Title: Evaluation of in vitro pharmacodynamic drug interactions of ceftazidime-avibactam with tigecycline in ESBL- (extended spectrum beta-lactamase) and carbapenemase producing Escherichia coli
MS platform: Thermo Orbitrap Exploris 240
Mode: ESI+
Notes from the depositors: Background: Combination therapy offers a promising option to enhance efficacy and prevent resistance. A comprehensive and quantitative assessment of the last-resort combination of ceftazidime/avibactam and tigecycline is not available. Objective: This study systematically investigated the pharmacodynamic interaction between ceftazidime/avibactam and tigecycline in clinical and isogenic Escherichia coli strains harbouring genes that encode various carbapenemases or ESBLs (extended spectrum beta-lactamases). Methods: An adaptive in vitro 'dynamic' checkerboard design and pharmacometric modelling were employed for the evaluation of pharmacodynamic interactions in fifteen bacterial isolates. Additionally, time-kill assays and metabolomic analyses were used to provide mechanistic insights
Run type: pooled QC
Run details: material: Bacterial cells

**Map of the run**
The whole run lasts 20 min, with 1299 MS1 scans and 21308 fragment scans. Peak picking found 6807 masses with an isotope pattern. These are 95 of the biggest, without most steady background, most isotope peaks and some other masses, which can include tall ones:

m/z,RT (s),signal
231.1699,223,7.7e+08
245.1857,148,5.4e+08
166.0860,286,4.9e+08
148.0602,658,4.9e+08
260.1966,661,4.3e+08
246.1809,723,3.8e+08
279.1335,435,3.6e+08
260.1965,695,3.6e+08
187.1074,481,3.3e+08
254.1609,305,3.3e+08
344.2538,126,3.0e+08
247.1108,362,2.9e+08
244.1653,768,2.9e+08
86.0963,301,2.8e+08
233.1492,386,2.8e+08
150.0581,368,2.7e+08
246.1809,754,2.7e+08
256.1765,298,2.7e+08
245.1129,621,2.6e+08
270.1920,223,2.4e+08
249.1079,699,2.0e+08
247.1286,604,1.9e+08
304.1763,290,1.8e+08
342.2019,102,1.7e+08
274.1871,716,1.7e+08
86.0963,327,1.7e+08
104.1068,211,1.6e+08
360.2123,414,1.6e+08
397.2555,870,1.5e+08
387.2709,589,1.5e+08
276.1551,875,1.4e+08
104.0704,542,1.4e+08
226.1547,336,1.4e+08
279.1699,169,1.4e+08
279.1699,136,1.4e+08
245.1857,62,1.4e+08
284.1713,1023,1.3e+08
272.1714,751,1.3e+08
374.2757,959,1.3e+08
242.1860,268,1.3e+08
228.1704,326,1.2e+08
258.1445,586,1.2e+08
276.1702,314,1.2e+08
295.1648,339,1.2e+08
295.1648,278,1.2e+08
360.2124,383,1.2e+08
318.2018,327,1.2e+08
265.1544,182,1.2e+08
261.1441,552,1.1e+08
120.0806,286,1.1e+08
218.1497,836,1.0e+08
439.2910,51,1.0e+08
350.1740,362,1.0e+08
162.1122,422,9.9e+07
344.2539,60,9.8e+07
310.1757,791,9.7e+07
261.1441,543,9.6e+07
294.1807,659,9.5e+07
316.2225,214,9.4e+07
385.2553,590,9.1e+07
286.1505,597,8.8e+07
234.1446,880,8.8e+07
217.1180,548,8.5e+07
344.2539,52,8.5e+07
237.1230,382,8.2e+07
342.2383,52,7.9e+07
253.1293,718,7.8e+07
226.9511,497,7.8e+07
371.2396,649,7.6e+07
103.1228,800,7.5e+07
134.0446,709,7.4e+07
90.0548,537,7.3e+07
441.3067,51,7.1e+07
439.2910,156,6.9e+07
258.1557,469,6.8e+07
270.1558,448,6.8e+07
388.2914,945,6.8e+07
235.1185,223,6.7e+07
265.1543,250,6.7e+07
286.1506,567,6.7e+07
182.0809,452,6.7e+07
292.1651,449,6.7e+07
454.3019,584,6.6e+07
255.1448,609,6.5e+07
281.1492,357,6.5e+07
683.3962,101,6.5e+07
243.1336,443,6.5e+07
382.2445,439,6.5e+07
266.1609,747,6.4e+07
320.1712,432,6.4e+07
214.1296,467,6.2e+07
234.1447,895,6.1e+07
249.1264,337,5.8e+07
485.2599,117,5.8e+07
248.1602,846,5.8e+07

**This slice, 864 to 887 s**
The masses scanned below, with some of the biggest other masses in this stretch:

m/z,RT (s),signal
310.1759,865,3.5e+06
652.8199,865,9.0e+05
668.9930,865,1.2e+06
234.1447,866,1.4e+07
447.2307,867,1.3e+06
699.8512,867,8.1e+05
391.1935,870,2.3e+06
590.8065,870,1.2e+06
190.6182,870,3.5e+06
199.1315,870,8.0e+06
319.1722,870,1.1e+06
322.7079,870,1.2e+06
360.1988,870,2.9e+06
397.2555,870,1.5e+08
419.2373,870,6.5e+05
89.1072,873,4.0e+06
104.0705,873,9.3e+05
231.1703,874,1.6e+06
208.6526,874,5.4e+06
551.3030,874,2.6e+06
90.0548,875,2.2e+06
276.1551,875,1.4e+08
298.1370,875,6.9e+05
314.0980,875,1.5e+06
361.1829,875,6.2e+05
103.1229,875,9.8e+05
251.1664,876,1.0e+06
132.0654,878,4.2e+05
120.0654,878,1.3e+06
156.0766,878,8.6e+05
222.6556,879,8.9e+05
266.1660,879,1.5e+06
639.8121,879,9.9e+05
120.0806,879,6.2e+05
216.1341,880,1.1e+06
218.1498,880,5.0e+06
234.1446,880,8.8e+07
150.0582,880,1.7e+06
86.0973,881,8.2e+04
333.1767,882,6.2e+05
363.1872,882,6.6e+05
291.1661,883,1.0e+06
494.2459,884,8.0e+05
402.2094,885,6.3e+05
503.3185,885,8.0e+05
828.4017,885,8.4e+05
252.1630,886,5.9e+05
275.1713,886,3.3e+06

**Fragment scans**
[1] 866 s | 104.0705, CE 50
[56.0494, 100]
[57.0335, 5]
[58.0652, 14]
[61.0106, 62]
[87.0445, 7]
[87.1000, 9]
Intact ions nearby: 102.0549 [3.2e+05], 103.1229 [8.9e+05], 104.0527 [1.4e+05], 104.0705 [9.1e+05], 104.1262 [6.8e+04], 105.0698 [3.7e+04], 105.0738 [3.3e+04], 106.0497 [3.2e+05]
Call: Likely formula C4H9NO2 ([M+H]+, ion C4H10NO2+).
Candidates for C4H9NO2 [M+H]+, with the chance of each: 11% (3-aminooxetan-3-yl)methanol, NC1(CO)COC1 | 89% not listed
Annotated peaks: 56.0494 = C3H6N+ loss of CH4O2 | 57.0335 = C3H5O+ loss of CH5NO | 58.0652 = C3H8N+ loss of CH2O2 | 87.0445 = C4H7O2+ loss of NH3

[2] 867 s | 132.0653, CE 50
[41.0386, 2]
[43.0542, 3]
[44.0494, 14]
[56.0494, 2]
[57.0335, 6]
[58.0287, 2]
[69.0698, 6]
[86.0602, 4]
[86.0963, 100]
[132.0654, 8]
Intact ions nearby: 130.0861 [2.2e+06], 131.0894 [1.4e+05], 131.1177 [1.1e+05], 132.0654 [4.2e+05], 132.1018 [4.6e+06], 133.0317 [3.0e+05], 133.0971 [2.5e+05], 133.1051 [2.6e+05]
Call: Ion formula C5H10NO3+; adduct and structure open. Much of the strong signal is not assigned to this ion. The spectrum may be mixed.

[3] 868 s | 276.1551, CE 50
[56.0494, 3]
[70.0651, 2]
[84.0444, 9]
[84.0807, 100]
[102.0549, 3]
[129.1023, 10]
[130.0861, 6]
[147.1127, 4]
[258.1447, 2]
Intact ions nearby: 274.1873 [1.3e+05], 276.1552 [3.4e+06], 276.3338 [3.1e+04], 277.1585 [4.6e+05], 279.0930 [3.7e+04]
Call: Tentatively lysylglutamic acid, NCCCCC(N)C(=O)NC(CCC(=O)O)C(=O)O or a related isomer (C11H21N3O5, [M+H]+). Likely class: Carboxylic acids and derivatives.
Annotated peaks: 84.0444 = C4H6NO+ loss of C7H16N2O4 | 84.0807 = C5H10N+ loss of C6H12N2O5 | 129.1023 = C6H13N2O+ loss of C5H9NO4 | 130.0861 = C6H12NO2+ loss of C5H10N2O3

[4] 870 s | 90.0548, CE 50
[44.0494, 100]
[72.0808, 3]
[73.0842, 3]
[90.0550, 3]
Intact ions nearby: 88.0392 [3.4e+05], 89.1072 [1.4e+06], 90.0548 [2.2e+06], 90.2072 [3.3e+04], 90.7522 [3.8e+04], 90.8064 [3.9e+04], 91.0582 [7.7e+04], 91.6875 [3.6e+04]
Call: [M+H]+ of C3H7NO2; best candidate, uncertain: Alanine, CC(N)C(=O)O. Likely class: Carboxylic acids and derivatives.
Candidates for C3H7NO2 [M+H]+, with the chance of each: 65% Alanine, CC(N)C(=O)O | 6% Sarcosine, CNCC(=O)O | 29% not listed
Annotated peaks: 44.0494 = C2H6N+ loss of CH2O2 | 90.0550 = C3H8NO2+ precursor

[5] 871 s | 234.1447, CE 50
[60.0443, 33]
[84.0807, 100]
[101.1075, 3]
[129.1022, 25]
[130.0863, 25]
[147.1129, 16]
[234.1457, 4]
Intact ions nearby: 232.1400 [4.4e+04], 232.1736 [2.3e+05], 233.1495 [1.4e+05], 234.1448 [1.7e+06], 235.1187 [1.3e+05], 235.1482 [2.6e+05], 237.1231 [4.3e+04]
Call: [M+H]+ of C9H19N3O4; probably Seryl-lysine, NCCCCC(NC(=O)C(N)CO)C(=O)O or a near isomer. Likely class: Carboxylic acids and derivatives.
Annotated peaks: 60.0443 = C2H6NO+ loss of C7H14N2O3 | 84.0807 = C5H10N+ loss of C4H10N2O4 | 129.1022 = C6H13N2O+ loss of C3H7NO3 | 130.0863 = C6H12NO2+ loss of C3H8N2O2 | 147.1129 = C6H15N2O2+ loss of C3H5NO2 | 234.1457 = C9H20N3O4+ precursor

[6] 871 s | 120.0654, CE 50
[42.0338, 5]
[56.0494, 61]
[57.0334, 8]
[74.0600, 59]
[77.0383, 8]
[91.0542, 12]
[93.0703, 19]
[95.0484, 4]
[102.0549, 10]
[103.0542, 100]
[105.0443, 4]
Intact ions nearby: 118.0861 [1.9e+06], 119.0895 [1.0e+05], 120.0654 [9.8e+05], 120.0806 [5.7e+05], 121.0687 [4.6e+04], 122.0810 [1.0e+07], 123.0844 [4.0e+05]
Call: Ion formula C4H10NO3+; adduct and structure open.

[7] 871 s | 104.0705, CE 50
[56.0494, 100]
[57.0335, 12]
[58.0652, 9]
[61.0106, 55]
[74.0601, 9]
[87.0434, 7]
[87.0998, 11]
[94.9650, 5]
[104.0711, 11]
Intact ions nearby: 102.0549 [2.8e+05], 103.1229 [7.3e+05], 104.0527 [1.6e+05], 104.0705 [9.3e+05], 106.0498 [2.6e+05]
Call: Likely formula C4H9NO2 ([M+H]+, ion C4H10NO2+).
Candidates for C4H9NO2 [M+H]+, with the chance of each: 11% (3-aminooxetan-3-yl)methanol, NC1(CO)COC1 | 89% not listed
Annotated peaks: 56.0494 = C3H6N+ loss of CH4O2 | 57.0335 = C3H5O+ loss of CH5NO | 58.0652 = C3H8N+ loss of CH2O2 | 74.0601 = C3H8NO+ loss of CH2O | 87.0434 = C4H7O2+ loss of NH3 | 104.0711 = C4H10NO2+ precursor

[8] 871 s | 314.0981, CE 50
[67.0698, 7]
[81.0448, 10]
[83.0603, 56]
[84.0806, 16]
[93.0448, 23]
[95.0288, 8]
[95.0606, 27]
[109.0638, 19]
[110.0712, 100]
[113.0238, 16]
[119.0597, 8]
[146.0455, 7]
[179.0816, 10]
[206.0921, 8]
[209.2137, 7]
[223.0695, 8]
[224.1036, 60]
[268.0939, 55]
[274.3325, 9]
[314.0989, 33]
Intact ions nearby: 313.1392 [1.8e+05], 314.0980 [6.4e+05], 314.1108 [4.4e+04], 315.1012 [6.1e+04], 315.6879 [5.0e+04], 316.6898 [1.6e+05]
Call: Likely formula C12H15N3O7 ([M+H]+, ion C12H16N3O7+). Likely class: Carboxylic acids and derivatives.
Annotated peaks: 81.0448 = C4H5N2+ | 83.0603 = C4H7N2+ | 84.0806 = C5H10N+ | 93.0448 = C5H5N2+ | 95.0606 = C5H7N2+ | 109.0638 = C7H9O+ | 110.0712 = C5H8N3+ | 113.0238 = C5H5O3+ | 119.0597 = C7H7N2+ loss of C5H9NO7 | 146.0455 = C5H8NO4+ loss of C7H8N2O3 | 179.0816 = C9H11N2O2+ loss of C3H5NO5 | 206.0921 = C10H12N3O2+ loss of C2H4O5 | 224.1036 = C10H14N3O3+ loss of C2H2O4 | 314.0989 = C12H16N3O7+ precursor

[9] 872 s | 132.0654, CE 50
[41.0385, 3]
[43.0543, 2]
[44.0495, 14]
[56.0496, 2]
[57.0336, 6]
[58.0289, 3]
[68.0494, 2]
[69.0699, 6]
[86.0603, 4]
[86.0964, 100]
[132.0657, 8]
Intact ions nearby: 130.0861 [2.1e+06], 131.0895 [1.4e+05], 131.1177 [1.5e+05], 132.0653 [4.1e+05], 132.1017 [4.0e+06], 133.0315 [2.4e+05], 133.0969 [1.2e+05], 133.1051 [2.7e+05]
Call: Ion formula C5H10NO3+; adduct and structure open. Much of the strong signal is not assigned to this ion. The spectrum may be mixed.

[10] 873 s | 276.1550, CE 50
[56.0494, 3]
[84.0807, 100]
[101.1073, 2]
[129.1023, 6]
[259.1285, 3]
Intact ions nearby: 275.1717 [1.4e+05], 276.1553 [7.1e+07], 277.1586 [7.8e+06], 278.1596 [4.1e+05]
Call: Tentatively lysylglutamic acid, NCCCCC(N)C(=O)NC(CCC(=O)O)C(=O)O or a related isomer (C11H21N3O5, [M+H]+). Likely class: Carboxylic acids and derivatives.
Annotated peaks: 84.0807 = C5H10N+ loss of C6H12N2O5 | 129.1023 = C6H13N2O+ loss of C5H9NO4

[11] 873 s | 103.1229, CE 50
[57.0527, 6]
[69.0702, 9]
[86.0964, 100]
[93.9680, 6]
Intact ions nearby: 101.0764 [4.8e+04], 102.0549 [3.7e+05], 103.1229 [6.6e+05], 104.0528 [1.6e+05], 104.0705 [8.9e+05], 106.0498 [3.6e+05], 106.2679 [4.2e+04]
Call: Likely Cadaverine, NCCCCCN (C5H14N2, [M+H]+). Likely class: Organonitrogen compounds.
Candidates for C5H14N2 [M+H]+, with the chance of each: 85% Cadaverine, NCCCCCN | 15% not listed
Annotated peaks: 86.0964 = C5H12N+ loss of NH3

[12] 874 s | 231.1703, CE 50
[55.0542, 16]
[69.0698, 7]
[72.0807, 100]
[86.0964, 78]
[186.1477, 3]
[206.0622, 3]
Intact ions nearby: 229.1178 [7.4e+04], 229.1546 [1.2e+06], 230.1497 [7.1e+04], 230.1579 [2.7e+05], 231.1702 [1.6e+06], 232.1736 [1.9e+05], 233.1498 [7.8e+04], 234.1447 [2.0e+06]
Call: Likely formula C11H22N2O3 ([M+H]+, ion C11H23N2O3+). Likely class: Carboxylic acids and derivatives.
Candidates for C11H22N2O3 [M+H]+, with the chance of each: 13% Valylleucine, CC(C)CC(NC(=O)C(N)C(C)C)C(=O)O | 9% ValylIsoleucine, CCC(C)C(NC(=O)C(N)C(C)C)C(=O)O | 78% not listed
Annotated peaks: 55.0542 = C4H7+ loss of C7H16N2O3 | 69.0698 = C5H9+ loss of C6H14N2O3 | 72.0807 = C4H10N+ loss of C7H13NO3 | 86.0964 = C5H12N+ loss of C6H11NO3

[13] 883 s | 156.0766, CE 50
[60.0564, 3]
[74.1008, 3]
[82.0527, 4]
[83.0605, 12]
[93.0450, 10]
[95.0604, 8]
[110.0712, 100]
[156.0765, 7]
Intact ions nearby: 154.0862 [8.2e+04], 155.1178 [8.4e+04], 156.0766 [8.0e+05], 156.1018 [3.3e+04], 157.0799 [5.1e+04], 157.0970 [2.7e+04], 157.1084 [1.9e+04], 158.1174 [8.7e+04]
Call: [M+H]+, C6H9N3O2, C(=O)(O)C(N)Cc1cnc[nH]1, histidine [level 2]. Class: Carboxylic acids and derivatives.
Annotated peaks: 83.0605 = C4H7N2+ (*Cc1cnc[nH]1) | 93.0450 = C5H5N2+ loss of CH5NO2 | 95.0604 = C5H7N2+ loss of CH3NO2 | 110.0712 = C5H8N3+ histidine immonium | 156.0765 = C6H10N3O2+ precursor

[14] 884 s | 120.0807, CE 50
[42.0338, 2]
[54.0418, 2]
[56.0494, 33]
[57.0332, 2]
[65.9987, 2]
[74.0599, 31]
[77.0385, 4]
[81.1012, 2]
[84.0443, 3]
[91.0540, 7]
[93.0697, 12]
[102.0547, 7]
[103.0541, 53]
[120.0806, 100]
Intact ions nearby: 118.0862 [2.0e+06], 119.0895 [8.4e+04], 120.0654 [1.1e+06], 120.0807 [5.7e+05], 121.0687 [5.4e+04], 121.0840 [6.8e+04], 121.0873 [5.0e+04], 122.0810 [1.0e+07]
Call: Ion formula C8H10N+; adduct and structure open. May be an in-source fragment.
Annotated peaks: 42.0338 = C2H4N+ loss of C6H6 | 56.0494 = C3H6N+ loss of C5H4 | 77.0385 = C6H5+ loss of C2H5N | 91.0540 = C7H7+ loss of CH3N | 93.0697 = C7H9+ loss of HCN | 103.0541 = C8H7+ loss of NH3 | 120.0806 = C8H10N+ precursor

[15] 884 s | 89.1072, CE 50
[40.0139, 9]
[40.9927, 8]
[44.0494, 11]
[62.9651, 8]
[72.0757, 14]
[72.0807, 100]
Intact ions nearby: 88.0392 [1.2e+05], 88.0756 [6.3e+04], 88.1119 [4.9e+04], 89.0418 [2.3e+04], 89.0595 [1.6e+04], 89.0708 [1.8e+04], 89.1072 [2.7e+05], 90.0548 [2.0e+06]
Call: Likely formula C4H12N2 ([M+H]+, ion C4H13N2+). Likely class: Organonitrogen compounds.
Candidates for C4H12N2 [M+H]+, with the chance of each: 37% Putrescine, NCCCCN | 3% 1,1-Dimethylethylenediamine, CN(C)CCN | 60% not listed
Annotated peaks: 44.0494 = C2H6N+ loss of C2H7N | 72.0807 = C4H10N+ loss of NH3

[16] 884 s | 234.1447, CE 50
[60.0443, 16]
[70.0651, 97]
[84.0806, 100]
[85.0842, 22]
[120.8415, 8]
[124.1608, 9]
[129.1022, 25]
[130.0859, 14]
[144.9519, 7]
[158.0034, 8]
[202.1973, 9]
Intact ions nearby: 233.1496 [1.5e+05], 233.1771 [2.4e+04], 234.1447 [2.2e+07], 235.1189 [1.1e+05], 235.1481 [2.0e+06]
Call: Likely formula C9H19N3O4 ([M+H]+, ion C9H20N3O4+). Likely class: Carboxylic acids and derivatives.
Candidates for C9H19N3O4 [M+H]+, with the chance of each: 52% Seryl-lysine, NCCCCC(NC(=O)C(N)CO)C(=O)O | 48% not listed
Annotated peaks: 60.0443 = C2H6NO+ loss of C7H14N2O3 | 70.0651 = C4H8N+ loss of C5H12N2O4 | 84.0806 = C5H10N+ loss of C4H10N2O4 | 129.1022 = C6H13N2O+ loss of C3H7NO3 | 130.0859 = C6H12NO2+ loss of C3H8N2O2

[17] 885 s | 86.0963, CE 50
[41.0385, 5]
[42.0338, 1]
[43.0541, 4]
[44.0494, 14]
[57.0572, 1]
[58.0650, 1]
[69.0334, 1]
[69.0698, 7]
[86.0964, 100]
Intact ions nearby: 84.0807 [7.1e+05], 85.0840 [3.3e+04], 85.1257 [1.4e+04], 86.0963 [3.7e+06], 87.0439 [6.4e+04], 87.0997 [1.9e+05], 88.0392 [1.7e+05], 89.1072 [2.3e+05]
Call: Ion formula C5H12N+; adduct and structure open. May be an in-source fragment.
Annotated peaks: 41.0385 = C3H5+ loss of C2H7N | 43.0541 = C3H7+ loss of C2H5N | 44.0494 = C2H6N+ loss of C3H6 | 58.0650 = C3H8N+ loss of C2H4 | 69.0698 = C5H9+ loss of NH3 | 86.0964 = C5H12N+ precursor

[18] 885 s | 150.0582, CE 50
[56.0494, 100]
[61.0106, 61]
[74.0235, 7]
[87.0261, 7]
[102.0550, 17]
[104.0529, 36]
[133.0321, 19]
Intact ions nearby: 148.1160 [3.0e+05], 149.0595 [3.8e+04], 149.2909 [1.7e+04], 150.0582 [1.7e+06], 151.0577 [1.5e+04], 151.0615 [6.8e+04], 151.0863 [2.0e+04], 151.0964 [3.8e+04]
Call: Level 2: Methionine | C5H11NO2S | [M+H]+ | CSCCC(N)C(=O)O. (Organic acids and derivatives / Carboxylic acids and derivatives).
Annotated peaks: 56.0494 = C3H6N+ loss of C2H6O2S | 61.0106 = C2H5S+ loss of C3H7NO2 | 74.0235 = C2H4NO2+ loss of C3H8S | 87.0261 = C4H7S+ loss of CH5NO2 | 102.0550 = C4H8NO2+ loss of CH4S | 104.0529 = C4H10NS+ loss of CH2O2 | 133.0321 = C5H9O2S+ loss of NH3

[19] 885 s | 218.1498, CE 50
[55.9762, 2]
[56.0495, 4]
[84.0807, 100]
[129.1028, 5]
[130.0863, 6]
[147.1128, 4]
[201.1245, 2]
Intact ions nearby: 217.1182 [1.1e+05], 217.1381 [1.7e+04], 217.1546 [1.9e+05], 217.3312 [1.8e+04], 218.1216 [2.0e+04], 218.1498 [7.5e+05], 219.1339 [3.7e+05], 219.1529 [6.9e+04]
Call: Ion formula C9H20N3O3+; adduct and structure open. Likely class: Carboxylic acids and derivatives.
Annotated peaks: 84.0807 = C5H10N+ loss of C4H10N2O3 | 129.1028 = C6H13N2O+ loss of C3H7NO2 | 130.0863 = C6H12NO2+ loss of C3H8N2O | 147.1128 = C6H15N2O2+ loss of C3H5NO

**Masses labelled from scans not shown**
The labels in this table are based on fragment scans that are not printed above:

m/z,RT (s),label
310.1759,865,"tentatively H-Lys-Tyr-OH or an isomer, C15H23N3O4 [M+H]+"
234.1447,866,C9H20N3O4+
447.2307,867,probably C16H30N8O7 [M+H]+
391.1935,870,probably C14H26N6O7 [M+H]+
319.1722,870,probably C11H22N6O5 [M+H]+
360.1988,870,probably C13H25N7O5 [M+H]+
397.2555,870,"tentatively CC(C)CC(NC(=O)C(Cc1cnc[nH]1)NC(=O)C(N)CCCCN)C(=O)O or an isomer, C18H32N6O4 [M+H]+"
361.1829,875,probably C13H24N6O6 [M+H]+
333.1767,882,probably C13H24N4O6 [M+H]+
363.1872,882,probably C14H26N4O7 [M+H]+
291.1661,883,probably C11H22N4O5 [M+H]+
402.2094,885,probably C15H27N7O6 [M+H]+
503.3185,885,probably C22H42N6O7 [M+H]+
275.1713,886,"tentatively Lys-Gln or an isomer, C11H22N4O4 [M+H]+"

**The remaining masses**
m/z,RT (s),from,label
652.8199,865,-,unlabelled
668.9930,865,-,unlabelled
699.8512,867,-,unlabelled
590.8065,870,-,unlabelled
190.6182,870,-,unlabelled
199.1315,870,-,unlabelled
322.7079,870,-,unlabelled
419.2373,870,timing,probably [M+Na]+ of the molecule that gives 397.2555 (C18H32N6O4)
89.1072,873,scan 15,probably C4H12N2 [M+H]+
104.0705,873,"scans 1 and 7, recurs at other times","probably C4H9NO2 [M+H]+ (perhaps background, or a peak's tail)"
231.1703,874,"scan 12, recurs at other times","probably C11H22N2O3 [M+H]+ (perhaps background, or a peak's tail)"
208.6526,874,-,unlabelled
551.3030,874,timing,probably [2M+H]+ of the molecule that gives 276.1551 (tentatively lysylglutamic acid or an isomer)
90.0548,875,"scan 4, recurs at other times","tentatively Alanine, C3H7NO2 [M+H]+ (perhaps background, or a peak's tail)"
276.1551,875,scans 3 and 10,"tentatively lysylglutamic acid or an isomer, C11H21N3O5 [M+H]+"
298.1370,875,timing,probably [M+Na]+ of the molecule that gives 276.1551 (tentatively lysylglutamic acid or an isomer)
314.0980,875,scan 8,probably C12H15N3O7 [M+H]+
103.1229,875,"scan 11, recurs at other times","likely Cadaverine, C5H14N2 [M+H]+ (perhaps background, or a peak's tail)"
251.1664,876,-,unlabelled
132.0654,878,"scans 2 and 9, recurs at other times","probably C5H10NO3+ (the spectrum may be mixed) (perhaps background, or a peak's tail)"
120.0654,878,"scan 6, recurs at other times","probably C4H10NO3+ (perhaps background, or a peak's tail)"
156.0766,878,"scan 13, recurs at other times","putatively histidine, C6H9N3O2 [M+H]+ (perhaps background, or a peak's tail)"
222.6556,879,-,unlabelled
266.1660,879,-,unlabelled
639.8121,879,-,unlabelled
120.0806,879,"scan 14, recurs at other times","C8H10N+ (perhaps background, or a peak's tail)"
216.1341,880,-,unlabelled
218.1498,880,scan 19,C9H20N3O3+
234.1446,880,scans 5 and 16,"likely Seryl-lysine or an isomer, C9H19N3O4 [M+H]+"
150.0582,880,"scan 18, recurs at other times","putatively Methionine, C5H11NO2S [M+H]+ (perhaps background, or a peak's tail)"
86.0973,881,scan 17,C5H12N+
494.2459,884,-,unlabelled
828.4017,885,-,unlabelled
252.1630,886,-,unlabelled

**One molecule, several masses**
- At 870 s, 2 masses probably come from one molecule, tentatively CC(C)CC(NC(=O)C(Cc1cnc[nH]1)NC(=O)C(N)CCCCN)C(=O)O or an isomer (C18H32N6O4): 397.2555 [M+H]+ and 419.2373 [M+Na]+.
- At 875 s, 3 masses probably come from one molecule, tentatively lysylglutamic acid or an isomer (C11H21N3O5): 276.1551 [M+H]+, 298.1370 [M+Na]+ and 551.3030 [2M+H]+.